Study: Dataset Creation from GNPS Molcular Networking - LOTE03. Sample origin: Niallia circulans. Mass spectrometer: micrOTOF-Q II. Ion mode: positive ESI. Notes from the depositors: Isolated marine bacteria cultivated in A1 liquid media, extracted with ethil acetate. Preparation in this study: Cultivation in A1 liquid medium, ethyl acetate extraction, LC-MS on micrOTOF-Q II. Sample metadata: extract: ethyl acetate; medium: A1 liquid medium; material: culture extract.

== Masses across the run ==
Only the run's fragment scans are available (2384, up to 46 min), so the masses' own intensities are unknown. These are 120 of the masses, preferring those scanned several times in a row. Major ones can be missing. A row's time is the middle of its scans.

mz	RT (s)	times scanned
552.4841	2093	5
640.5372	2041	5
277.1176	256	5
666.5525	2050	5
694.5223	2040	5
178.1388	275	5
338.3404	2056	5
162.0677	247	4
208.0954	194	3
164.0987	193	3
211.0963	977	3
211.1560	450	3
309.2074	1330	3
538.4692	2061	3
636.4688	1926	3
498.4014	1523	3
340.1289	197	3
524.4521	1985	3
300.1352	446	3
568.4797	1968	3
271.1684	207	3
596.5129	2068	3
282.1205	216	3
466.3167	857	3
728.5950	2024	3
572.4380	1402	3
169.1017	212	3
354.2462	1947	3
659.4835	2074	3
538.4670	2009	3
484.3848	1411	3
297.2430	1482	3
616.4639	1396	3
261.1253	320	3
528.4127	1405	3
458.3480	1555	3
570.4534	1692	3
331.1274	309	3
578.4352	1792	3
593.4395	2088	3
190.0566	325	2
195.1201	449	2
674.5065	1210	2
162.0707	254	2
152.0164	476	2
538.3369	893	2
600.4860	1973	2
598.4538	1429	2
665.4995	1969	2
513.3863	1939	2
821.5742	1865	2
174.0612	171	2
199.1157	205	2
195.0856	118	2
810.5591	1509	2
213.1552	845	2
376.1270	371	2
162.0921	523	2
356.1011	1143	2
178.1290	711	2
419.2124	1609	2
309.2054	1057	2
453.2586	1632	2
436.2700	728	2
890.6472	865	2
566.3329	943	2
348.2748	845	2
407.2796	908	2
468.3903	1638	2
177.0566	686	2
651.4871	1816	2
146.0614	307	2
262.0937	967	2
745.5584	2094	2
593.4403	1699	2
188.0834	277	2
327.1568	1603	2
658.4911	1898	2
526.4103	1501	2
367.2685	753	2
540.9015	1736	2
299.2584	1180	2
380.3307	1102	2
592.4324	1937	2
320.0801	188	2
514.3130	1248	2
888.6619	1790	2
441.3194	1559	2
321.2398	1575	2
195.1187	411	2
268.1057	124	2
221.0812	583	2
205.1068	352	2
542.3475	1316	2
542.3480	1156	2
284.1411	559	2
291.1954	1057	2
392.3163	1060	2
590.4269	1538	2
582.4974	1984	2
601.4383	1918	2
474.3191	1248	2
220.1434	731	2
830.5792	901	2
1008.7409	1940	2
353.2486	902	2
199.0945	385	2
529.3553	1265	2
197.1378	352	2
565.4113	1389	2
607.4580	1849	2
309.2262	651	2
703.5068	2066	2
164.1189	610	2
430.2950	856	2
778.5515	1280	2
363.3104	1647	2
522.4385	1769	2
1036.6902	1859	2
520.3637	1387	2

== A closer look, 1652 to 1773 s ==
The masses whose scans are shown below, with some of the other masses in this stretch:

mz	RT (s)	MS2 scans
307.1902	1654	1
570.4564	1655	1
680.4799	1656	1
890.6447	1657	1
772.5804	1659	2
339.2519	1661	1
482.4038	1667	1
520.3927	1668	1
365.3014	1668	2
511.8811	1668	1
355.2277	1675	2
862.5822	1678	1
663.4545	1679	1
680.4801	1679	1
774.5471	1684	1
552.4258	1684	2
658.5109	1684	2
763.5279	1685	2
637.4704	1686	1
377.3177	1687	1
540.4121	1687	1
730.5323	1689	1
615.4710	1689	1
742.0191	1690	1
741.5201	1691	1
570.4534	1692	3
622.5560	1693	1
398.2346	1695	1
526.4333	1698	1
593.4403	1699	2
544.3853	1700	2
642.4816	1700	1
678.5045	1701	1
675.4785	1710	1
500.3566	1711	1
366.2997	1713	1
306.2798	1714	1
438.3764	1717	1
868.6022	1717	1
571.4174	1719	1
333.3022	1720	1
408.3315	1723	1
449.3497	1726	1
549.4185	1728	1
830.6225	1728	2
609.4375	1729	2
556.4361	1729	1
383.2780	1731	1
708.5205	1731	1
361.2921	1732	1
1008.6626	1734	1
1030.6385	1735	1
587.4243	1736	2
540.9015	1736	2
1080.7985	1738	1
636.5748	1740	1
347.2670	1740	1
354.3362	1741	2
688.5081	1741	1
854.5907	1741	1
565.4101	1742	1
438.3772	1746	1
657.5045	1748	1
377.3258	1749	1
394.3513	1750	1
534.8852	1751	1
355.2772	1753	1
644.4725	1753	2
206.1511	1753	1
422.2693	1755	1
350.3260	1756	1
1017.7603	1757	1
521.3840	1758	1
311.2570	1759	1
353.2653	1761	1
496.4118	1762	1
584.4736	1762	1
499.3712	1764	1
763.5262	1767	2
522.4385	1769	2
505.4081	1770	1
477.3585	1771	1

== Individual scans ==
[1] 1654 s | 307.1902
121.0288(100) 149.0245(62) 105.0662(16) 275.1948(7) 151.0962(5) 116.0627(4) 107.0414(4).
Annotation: Tentative formulas, best first: C18H27O4+, score 0.71. Top candidate: [M+H]+ of C18H26O4. Assuming C18H27O4+: fragment formulas: 151.0962 C6H15O4+, 149.0245 C8H5O3+, 121.0288 C7H5O2+.

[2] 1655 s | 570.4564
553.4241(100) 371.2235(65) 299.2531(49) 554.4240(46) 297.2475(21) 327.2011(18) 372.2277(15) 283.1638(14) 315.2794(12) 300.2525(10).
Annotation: Best ion formula, uncertain: C29H64NO9+. A better scan would help confirm this.

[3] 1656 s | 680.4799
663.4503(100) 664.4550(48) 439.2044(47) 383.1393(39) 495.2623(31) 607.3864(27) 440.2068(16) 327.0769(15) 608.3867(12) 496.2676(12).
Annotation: [M+NH4]+ of C42H63O4P; probably Tris(2,4-di-tert-butylphenyl)phosphate, CC(C)(C)c1ccc(OP(=O)(Oc2ccc(C(C)(C)C)cc2C(C)(C)C)Oc2ccc(C(C)(C)C)cc2C(C)(C)C)c(C(C)(C)C)c1 or a near isomer. Confidence 0.81. Class: Organic phosphoric acids and derivatives.
Candidates for C42H63O4P [M+NH4]+, with the chance of each: Tris(2,4-di-tert-butylphenyl)phosphate, CC(C)(C)c1ccc(OP(=O)(Oc2ccc(C(C)(C)C)cc2C(C)(C)C)Oc2ccc(C(C)(C)C)cc2C(C)(C)C)c(C(C)(C)C)c1: 38% | none of these: 62%
Peaks: 327.0769 = C18H16O4P+ | 383.1393 = C22H24O4P+ | 439.2044 = C26H32O4P+ | 663.4503 = C42H64O4P+ loss of NH3

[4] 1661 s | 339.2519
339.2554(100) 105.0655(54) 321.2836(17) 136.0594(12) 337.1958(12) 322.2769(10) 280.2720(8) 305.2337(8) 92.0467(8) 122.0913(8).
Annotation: By mass alone: 105.0655 C3H9N2O2+.

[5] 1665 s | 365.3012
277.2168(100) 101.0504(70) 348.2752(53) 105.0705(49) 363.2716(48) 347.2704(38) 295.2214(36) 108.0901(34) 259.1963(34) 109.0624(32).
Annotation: Mass differences fit NH3 to 348.2752. By mass alone: 105.0705 C8H9+.

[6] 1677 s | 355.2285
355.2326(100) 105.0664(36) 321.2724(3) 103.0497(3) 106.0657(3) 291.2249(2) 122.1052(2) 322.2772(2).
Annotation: By mass alone: 106.0657 C7H8N+, 103.0497 C3H7N2O2+.

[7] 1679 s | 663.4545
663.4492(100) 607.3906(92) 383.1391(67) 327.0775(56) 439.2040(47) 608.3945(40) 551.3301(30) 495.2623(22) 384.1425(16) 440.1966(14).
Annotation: Likely Tris(2,4-di-tert-butylphenyl)phosphate, CC(C)(C)c1ccc(OP(=O)(Oc2ccc(C(C)(C)C)cc2C(C)(C)C)Oc2ccc(C(C)(C)C)cc2C(C)(C)C)c(C(C)(C)C)c1 (C42H63O4P, [M+H]+). Confidence 0.74. Class: Organic phosphoric acids and derivatives.
Candidates for C42H63O4P [M+H]+, with the chance of each: Tris(2,4-di-tert-butylphenyl)phosphate, CC(C)(C)c1ccc(OP(=O)(Oc2ccc(C(C)(C)C)cc2C(C)(C)C)Oc2ccc(C(C)(C)C)cc2C(C)(C)C)c(C(C)(C)C)c1: 74% | none of these: 26%
Peaks: 327.0775 = C18H16O4P+ | 383.1391 = C22H24O4P+ | 439.2040 = C26H32O4P+ | 551.3301 = C34H48O4P+ | 607.3906 = C38H56O4P+ loss of C4H8 | 663.4492 = precursor

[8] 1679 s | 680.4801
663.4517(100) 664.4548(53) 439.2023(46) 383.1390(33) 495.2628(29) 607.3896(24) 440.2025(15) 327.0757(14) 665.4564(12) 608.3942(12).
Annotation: Appears at about the same time as scan 7, and together they fit one molecule, C42H63O4P, as [M+H]+ there and [M+NH4]+ here. [M+NH4]+ of C42H63O4P; probably Tris(2,4-di-tert-butylphenyl)phosphate, CC(C)(C)c1ccc(OP(=O)(Oc2ccc(C(C)(C)C)cc2C(C)(C)C)Oc2ccc(C(C)(C)C)cc2C(C)(C)C)c(C(C)(C)C)c1 or a near isomer. Confidence 0.81. Class: Organic phosphoric acids and derivatives.
Candidates for C42H63O4P [M+NH4]+, with the chance of each: Tris(2,4-di-tert-butylphenyl)phosphate, CC(C)(C)c1ccc(OP(=O)(Oc2ccc(C(C)(C)C)cc2C(C)(C)C)Oc2ccc(C(C)(C)C)cc2C(C)(C)C)c(C(C)(C)C)c1: 38% | none of these: 62%
Peaks: 383.1390 = C22H24O4P+ | 439.2023 = C26H32O4P+ | 607.3896 = C38H56O4P+ loss of C4H11N | 663.4517 = C42H64O4P+ loss of NH3

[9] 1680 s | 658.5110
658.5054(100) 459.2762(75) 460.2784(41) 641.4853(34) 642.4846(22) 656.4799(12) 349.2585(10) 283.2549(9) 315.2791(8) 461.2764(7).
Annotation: Best ion formula, uncertain: C33H72NO11+. The call may need more than this one scan.

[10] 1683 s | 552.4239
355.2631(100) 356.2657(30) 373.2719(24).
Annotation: Best ion formula, uncertain: C32H58NO6+. A better scan would help confirm this. Much of the strong signal is not assigned to this ion.

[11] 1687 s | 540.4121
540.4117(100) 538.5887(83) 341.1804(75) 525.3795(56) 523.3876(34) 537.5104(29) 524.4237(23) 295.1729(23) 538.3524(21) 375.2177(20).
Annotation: Mass differences fit NH3 to 523.3876.

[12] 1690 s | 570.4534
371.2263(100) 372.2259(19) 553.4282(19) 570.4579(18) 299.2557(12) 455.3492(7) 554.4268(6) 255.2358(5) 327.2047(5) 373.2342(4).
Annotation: Best ion formula, uncertain: C29H64NO9+. Confidence 0.65.
Candidates for C29H60O9 [M+NH4]+, with the chance of each: CCCCCCCCCCCC(C)OCCOCCOCCOCCOCCOCCOCCOCCO: 25% | CCCCCCCCCCC(CC)OCCOCCOCCOCCOCCOCCOCCOCCO (in silico): 3% | none of these: 72%
Peaks: 371.2263 = C16H35O9+ | 372.2259 = C15H34NO9+ | 553.4282 = C29H61O9+ loss of NH3 | 554.4268 = C28H60NO9+ loss of CH4 | 570.4579 = precursor

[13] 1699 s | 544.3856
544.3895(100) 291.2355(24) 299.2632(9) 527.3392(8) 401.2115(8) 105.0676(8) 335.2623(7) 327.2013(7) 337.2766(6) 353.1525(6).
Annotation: Not annotated.

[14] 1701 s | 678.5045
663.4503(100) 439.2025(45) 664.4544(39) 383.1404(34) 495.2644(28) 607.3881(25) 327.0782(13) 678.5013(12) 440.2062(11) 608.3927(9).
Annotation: Composition C36H73NO8P+; not identified further. Much of the strong signal is not assigned to this ion.

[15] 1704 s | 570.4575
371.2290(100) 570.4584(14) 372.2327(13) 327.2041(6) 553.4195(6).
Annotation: Best ion formula, uncertain: C29H64NO9+. Confidence 0.65.
Candidates for C29H60O9 [M+NH4]+, with the chance of each: CCCCCCCCCCCC(C)OCCOCCOCCOCCOCCOCCOCCOCCO: 26% | CCCCCCCCCCC(CC)OCCOCCOCCOCCOCCOCCOCCOCCO (in silico): 3% | none of these: 71%
Peaks: 327.2041 = C14H31O8+ | 371.2290 = C16H35O9+ | 570.4584 = precursor

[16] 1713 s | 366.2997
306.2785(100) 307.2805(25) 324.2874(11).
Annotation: Mass differences fit C2H4O2 to 306.2785. Tentative formulas, best first: C22H40NO3+, score 0.32.

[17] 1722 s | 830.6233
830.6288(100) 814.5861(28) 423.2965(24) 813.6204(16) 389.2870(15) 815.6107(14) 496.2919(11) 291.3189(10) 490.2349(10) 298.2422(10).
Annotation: No annotation.

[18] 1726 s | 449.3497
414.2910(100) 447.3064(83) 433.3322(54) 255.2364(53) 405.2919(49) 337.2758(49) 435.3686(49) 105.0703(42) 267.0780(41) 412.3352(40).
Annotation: By mass alone: 105.0703 C8H9+.

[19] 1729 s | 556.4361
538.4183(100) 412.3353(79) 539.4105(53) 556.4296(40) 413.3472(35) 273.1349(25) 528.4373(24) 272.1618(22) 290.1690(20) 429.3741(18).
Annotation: Mass differences fit NH3 to 539.4105.

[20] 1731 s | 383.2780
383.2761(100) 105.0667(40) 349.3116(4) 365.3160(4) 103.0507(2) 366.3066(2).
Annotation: Best ion formula, uncertain: C20H40NaO5+. Another ion of the same compound would help confirm this. Confidence 0.72.

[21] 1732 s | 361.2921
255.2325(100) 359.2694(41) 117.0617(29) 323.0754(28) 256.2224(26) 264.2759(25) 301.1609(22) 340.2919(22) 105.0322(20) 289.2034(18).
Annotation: Best ion formula, uncertain: C20H41O5+. A better scan would help confirm this.

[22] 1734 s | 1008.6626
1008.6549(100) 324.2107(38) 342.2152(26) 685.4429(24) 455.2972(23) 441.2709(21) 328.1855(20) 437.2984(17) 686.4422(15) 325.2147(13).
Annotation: Best ion formula, uncertain: C51H90N7O13+. Confidence 0.68.

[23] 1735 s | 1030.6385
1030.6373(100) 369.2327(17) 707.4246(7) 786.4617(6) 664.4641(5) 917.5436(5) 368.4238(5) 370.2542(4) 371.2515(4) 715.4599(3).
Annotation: C51H89N7NaO13+; most likely C51H89N7O13 as [M+Na]+. No structure assigned. Another ion of the same compound would help confirm this. Confidence 0.86.
Peaks: 368.4238 = C25H54N+ | 1030.6373 = precursor

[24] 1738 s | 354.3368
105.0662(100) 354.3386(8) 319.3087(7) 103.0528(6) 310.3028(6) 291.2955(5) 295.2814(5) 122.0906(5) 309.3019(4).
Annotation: Best ion formula, uncertain: C22H44NO2+. Much of the strong signal is not assigned to this ion.

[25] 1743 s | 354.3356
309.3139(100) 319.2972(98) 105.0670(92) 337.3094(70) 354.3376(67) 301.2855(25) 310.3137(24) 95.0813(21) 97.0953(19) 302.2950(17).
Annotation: Composition C22H44NO2+; not identified further. A better scan would help confirm this.

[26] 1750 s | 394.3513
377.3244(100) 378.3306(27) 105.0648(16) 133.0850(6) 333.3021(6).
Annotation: Mass differences fit NH3 to 377.3244. Tentative formulas, best first: C25H48NS+, score 0.19.

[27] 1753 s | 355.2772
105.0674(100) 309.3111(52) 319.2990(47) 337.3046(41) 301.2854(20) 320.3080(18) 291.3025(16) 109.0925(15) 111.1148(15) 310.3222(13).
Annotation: Mass differences fit HCl to 319.2990.

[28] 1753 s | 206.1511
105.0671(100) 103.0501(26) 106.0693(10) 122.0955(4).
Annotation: By mass alone: 103.0501 C3H7N2O2+. Tentative formulas, best first: C8H20N3O3+, score 0.08.

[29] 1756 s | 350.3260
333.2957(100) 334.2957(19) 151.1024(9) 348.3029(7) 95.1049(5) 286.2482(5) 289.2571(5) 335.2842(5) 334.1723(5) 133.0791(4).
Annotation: Best ion formula, uncertain: C19H44NO4+. A better scan would help confirm this.

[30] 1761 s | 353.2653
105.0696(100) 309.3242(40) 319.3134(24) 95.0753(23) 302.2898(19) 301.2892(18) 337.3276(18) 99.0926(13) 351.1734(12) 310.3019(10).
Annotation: By mass alone: 105.0696 C8H9+, 99.0926 C5H11N2+.

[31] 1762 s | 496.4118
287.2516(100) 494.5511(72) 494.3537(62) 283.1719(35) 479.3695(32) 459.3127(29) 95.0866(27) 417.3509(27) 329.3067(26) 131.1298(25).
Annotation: By mass alone: 131.1298 C5H15N4+, 95.0866 C7H11+.

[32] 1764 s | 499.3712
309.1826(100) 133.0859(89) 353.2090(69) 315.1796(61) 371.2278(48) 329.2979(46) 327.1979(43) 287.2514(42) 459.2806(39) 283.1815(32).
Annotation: Unassigned.

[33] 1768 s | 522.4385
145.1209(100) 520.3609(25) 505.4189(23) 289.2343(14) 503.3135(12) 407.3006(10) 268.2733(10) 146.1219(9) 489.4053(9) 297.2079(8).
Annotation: Best ion formula, uncertain: C28H60NO7+. A better scan would help confirm this.

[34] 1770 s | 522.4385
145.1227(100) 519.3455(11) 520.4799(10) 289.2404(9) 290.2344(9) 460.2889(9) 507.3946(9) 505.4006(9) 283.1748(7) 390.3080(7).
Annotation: [M+NH4]+ of C28H56O7; best candidate, uncertain: 1,6,11,16,21,26,31-heptaoxacyclopentatriacontane, C1CCOCCCCOCCCCOCCCCOCCCCOCCCCOCCCCOC1. A better scan would help confirm this. Confidence 0.58.
Candidates for C28H56O7 [M+NH4]+, with the chance of each: 1,6,11,16,21,26,31-heptaoxacyclopentatriacontane, C1CCOCCCCOCCCCOCCCCOCCCCOCCCCOCCCCOC1: 58% | none of these: 42%
Peaks: 145.1227 = C8H17O2+ | 283.1748 = C12H27O7+ | 290.2344 = C15H32NO4+

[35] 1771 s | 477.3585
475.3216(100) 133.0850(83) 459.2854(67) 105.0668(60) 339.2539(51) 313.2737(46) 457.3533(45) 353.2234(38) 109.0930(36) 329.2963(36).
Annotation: Mass differences fit HF to 457.3533.

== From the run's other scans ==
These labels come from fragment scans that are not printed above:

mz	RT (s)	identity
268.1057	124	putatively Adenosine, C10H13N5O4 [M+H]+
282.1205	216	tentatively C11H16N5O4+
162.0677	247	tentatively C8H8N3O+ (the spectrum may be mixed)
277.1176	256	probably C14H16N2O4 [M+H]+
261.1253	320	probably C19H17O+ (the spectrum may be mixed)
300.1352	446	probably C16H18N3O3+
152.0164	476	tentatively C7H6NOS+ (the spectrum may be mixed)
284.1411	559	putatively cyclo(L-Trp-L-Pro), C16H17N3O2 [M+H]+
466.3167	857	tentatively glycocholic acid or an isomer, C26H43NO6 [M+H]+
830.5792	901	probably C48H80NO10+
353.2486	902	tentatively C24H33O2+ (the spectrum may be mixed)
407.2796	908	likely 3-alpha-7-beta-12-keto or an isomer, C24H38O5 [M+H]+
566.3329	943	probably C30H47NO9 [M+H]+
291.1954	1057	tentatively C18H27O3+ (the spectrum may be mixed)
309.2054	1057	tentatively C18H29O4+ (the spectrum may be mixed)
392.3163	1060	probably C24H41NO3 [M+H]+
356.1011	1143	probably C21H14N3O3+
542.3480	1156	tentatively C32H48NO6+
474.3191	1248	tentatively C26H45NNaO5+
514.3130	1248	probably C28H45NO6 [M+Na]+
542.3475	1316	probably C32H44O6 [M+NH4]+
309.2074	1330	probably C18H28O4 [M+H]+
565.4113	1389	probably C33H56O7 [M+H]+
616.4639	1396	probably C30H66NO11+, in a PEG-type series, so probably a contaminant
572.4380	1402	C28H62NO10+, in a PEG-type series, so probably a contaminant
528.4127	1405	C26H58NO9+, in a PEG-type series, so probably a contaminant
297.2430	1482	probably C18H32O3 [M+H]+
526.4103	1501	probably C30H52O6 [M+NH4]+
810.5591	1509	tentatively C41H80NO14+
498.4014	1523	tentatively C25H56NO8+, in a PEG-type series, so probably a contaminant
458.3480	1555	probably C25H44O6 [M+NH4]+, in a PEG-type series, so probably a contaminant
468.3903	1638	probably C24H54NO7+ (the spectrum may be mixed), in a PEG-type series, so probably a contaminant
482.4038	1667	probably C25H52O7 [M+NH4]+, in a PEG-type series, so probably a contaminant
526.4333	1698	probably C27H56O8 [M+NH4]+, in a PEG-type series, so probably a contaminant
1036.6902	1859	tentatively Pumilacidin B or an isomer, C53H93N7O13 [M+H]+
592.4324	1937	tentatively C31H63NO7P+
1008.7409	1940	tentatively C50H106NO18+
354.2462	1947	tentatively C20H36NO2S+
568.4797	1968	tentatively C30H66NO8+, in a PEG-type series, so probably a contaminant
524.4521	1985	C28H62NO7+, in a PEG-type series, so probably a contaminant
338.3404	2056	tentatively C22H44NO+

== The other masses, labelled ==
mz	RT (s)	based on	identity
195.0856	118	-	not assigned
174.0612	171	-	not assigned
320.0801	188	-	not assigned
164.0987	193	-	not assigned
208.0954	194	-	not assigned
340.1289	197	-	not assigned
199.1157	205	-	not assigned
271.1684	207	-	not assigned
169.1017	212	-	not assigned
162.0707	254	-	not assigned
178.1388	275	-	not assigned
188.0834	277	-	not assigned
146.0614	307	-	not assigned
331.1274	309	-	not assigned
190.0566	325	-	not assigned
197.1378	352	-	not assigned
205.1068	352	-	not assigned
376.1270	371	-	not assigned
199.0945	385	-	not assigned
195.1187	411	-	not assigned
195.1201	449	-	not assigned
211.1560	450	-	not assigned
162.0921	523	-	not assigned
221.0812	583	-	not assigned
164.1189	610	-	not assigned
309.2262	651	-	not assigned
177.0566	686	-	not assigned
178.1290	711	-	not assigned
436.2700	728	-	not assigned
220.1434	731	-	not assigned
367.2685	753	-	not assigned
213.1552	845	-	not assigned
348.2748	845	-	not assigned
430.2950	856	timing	probably [M+H-2H2O]+ of the molecule that gives 466.3167 (tentatively glycocholic acid or an isomer)
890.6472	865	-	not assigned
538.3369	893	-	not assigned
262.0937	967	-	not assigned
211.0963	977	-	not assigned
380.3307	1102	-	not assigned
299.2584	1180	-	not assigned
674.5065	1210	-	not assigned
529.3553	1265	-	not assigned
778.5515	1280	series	likely a PEG-type polymer or detergent, in a series with steps of C2H4O
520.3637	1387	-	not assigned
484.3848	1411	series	likely a PEG-type polymer or detergent, in a series with steps of C2H4O
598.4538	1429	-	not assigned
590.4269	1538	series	likely a PEG-type polymer or detergent, in a series with steps of C2H4O
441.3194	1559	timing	probably [M+H]+ of the molecule that gives 458.3480 (C25H44O6), in a PEG-type series, so probably a contaminant
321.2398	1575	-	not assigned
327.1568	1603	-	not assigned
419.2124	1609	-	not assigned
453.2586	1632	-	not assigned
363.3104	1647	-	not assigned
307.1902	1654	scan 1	not assigned
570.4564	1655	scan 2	tentatively C29H64NO9+, in a PEG-type series, so probably a contaminant
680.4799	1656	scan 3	likely Tris(2,4-di-tert-butylphenyl)phosphate or an isomer, C42H63O4P [M+NH4]+, usually a lab contaminant
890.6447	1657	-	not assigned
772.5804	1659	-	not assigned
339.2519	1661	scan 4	not assigned
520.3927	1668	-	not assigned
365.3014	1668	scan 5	not assigned
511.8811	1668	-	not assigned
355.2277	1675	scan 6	not assigned
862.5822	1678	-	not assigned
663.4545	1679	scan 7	likely Tris(2,4-di-tert-butylphenyl)phosphate, C42H63O4P [M+H]+, usually a lab contaminant
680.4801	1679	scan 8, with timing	probably [M+NH4]+ of the molecule that gives 663.4545 (likely Tris(2,4-di-tert-butylphenyl)phosphate), usually a lab contaminant
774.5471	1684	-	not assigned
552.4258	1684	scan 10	tentatively C32H58NO6+ (the spectrum may be mixed)
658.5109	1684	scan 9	tentatively C33H72NO11+
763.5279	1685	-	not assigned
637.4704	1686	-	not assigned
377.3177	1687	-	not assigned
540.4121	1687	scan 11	not assigned
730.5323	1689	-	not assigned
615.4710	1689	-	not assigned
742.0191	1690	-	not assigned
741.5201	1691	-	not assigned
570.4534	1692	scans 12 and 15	tentatively C29H64NO9+
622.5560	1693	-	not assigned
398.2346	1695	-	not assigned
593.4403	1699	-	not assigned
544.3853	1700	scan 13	not assigned
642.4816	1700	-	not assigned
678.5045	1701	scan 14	probably C36H73NO8P+ (the spectrum may be mixed)
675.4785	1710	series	likely a PEG-type polymer or detergent, in a series with steps of C2H4O
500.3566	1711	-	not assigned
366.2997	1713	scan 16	not assigned
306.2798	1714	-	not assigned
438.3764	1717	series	likely a PEG-type polymer or detergent, in a series with steps of C2H4O
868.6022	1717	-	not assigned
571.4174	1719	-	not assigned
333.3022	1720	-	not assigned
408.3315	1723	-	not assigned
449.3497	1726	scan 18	not assigned
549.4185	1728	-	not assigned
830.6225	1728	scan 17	not assigned
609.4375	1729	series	likely a PEG-type polymer or detergent, in a series with steps of C2H4O
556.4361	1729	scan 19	not assigned
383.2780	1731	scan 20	tentatively C20H40NaO5+
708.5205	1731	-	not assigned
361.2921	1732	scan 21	tentatively C20H41O5+
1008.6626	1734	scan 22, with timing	probably [M+H]+ of the molecule that gives 1030.6385 (C51H89N7O13)
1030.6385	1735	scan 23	probably C51H89N7O13 [M+Na]+
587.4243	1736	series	likely a PEG-type polymer or detergent, in a series with steps of C2H4O
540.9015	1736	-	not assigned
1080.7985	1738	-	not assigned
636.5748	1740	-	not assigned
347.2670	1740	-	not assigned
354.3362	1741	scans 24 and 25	tentatively C22H44NO2+ (the spectrum may be mixed)
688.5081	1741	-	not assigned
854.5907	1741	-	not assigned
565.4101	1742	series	likely a PEG-type polymer or detergent, in a series with steps of C2H4O
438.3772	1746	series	likely a PEG-type polymer or detergent, in a series with steps of C2H4O
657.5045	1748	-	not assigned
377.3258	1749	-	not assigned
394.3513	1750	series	likely a PEG-type polymer or detergent, in a series with steps of C2H4O
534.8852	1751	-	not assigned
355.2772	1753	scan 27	not assigned
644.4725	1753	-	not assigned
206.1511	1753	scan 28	not assigned
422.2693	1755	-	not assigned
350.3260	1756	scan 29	tentatively C19H44NO4+, in a PEG-type series, so probably a contaminant
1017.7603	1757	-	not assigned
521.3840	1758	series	likely a PEG-type polymer or detergent, in a series with steps of C2H4O
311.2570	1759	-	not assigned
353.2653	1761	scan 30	not assigned
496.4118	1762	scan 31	not assigned
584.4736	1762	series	likely a PEG-type polymer or detergent, in a series with steps of C2H4O
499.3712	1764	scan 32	not assigned
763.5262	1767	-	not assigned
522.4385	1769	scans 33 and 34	tentatively 1,6,11,16,21,26,31-heptaoxacyclopentatriacontane, C28H56O7 [M+NH4]+, usually a lab contaminant
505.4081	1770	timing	probably [M+H]+ of the molecule that gives 522.4385 (C28H56O7), usually a lab contaminant
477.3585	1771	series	likely a PEG-type polymer or detergent, in a series with steps of C2H4O
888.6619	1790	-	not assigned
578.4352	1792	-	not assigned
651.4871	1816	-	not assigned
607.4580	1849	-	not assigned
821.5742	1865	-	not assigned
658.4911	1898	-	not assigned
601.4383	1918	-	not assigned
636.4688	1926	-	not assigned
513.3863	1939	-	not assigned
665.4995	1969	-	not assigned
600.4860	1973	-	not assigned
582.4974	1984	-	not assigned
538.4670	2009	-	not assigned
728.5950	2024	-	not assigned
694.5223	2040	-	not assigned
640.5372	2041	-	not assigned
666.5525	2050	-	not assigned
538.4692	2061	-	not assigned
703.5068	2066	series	likely a PEG-type polymer or detergent, in a series with steps of C2H4O
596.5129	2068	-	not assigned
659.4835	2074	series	likely a PEG-type polymer or detergent, in a series with steps of C2H4O
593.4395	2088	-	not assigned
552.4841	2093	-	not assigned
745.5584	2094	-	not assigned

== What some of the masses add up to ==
- At 857 s, 2 masses probably come from one molecule, tentatively glycocholic acid or an isomer (C26H43NO6): 466.3167 [M+H]+ and 430.2950 [M+H-2H2O]+.
- At 1555 s, 2 masses probably come from one molecule, C25H44O6, in a PEG-type series, so probably a contaminant: 458.3480 [M+NH4]+ and 441.3194 [M+H]+.
- At 1679 s, 2 masses probably come from one molecule, likely Tris(2,4-di-tert-butylphenyl)phosphate (C42H63O4P), usually a lab contaminant: 663.4545 [M+H]+ and 680.4801 [M+NH4]+.
- At 1735 s, 2 masses probably come from one molecule, C51H89N7O13: 1030.6385 [M+Na]+ and 1008.6626 [M+H]+.
- At 1769 s, 2 masses probably come from one molecule, tentatively 1,6,11,16,21,26,31-heptaoxacyclopentatriacontane (C28H56O7), usually a lab contaminant: 522.4385 [M+NH4]+ and 505.4081 [M+H]+.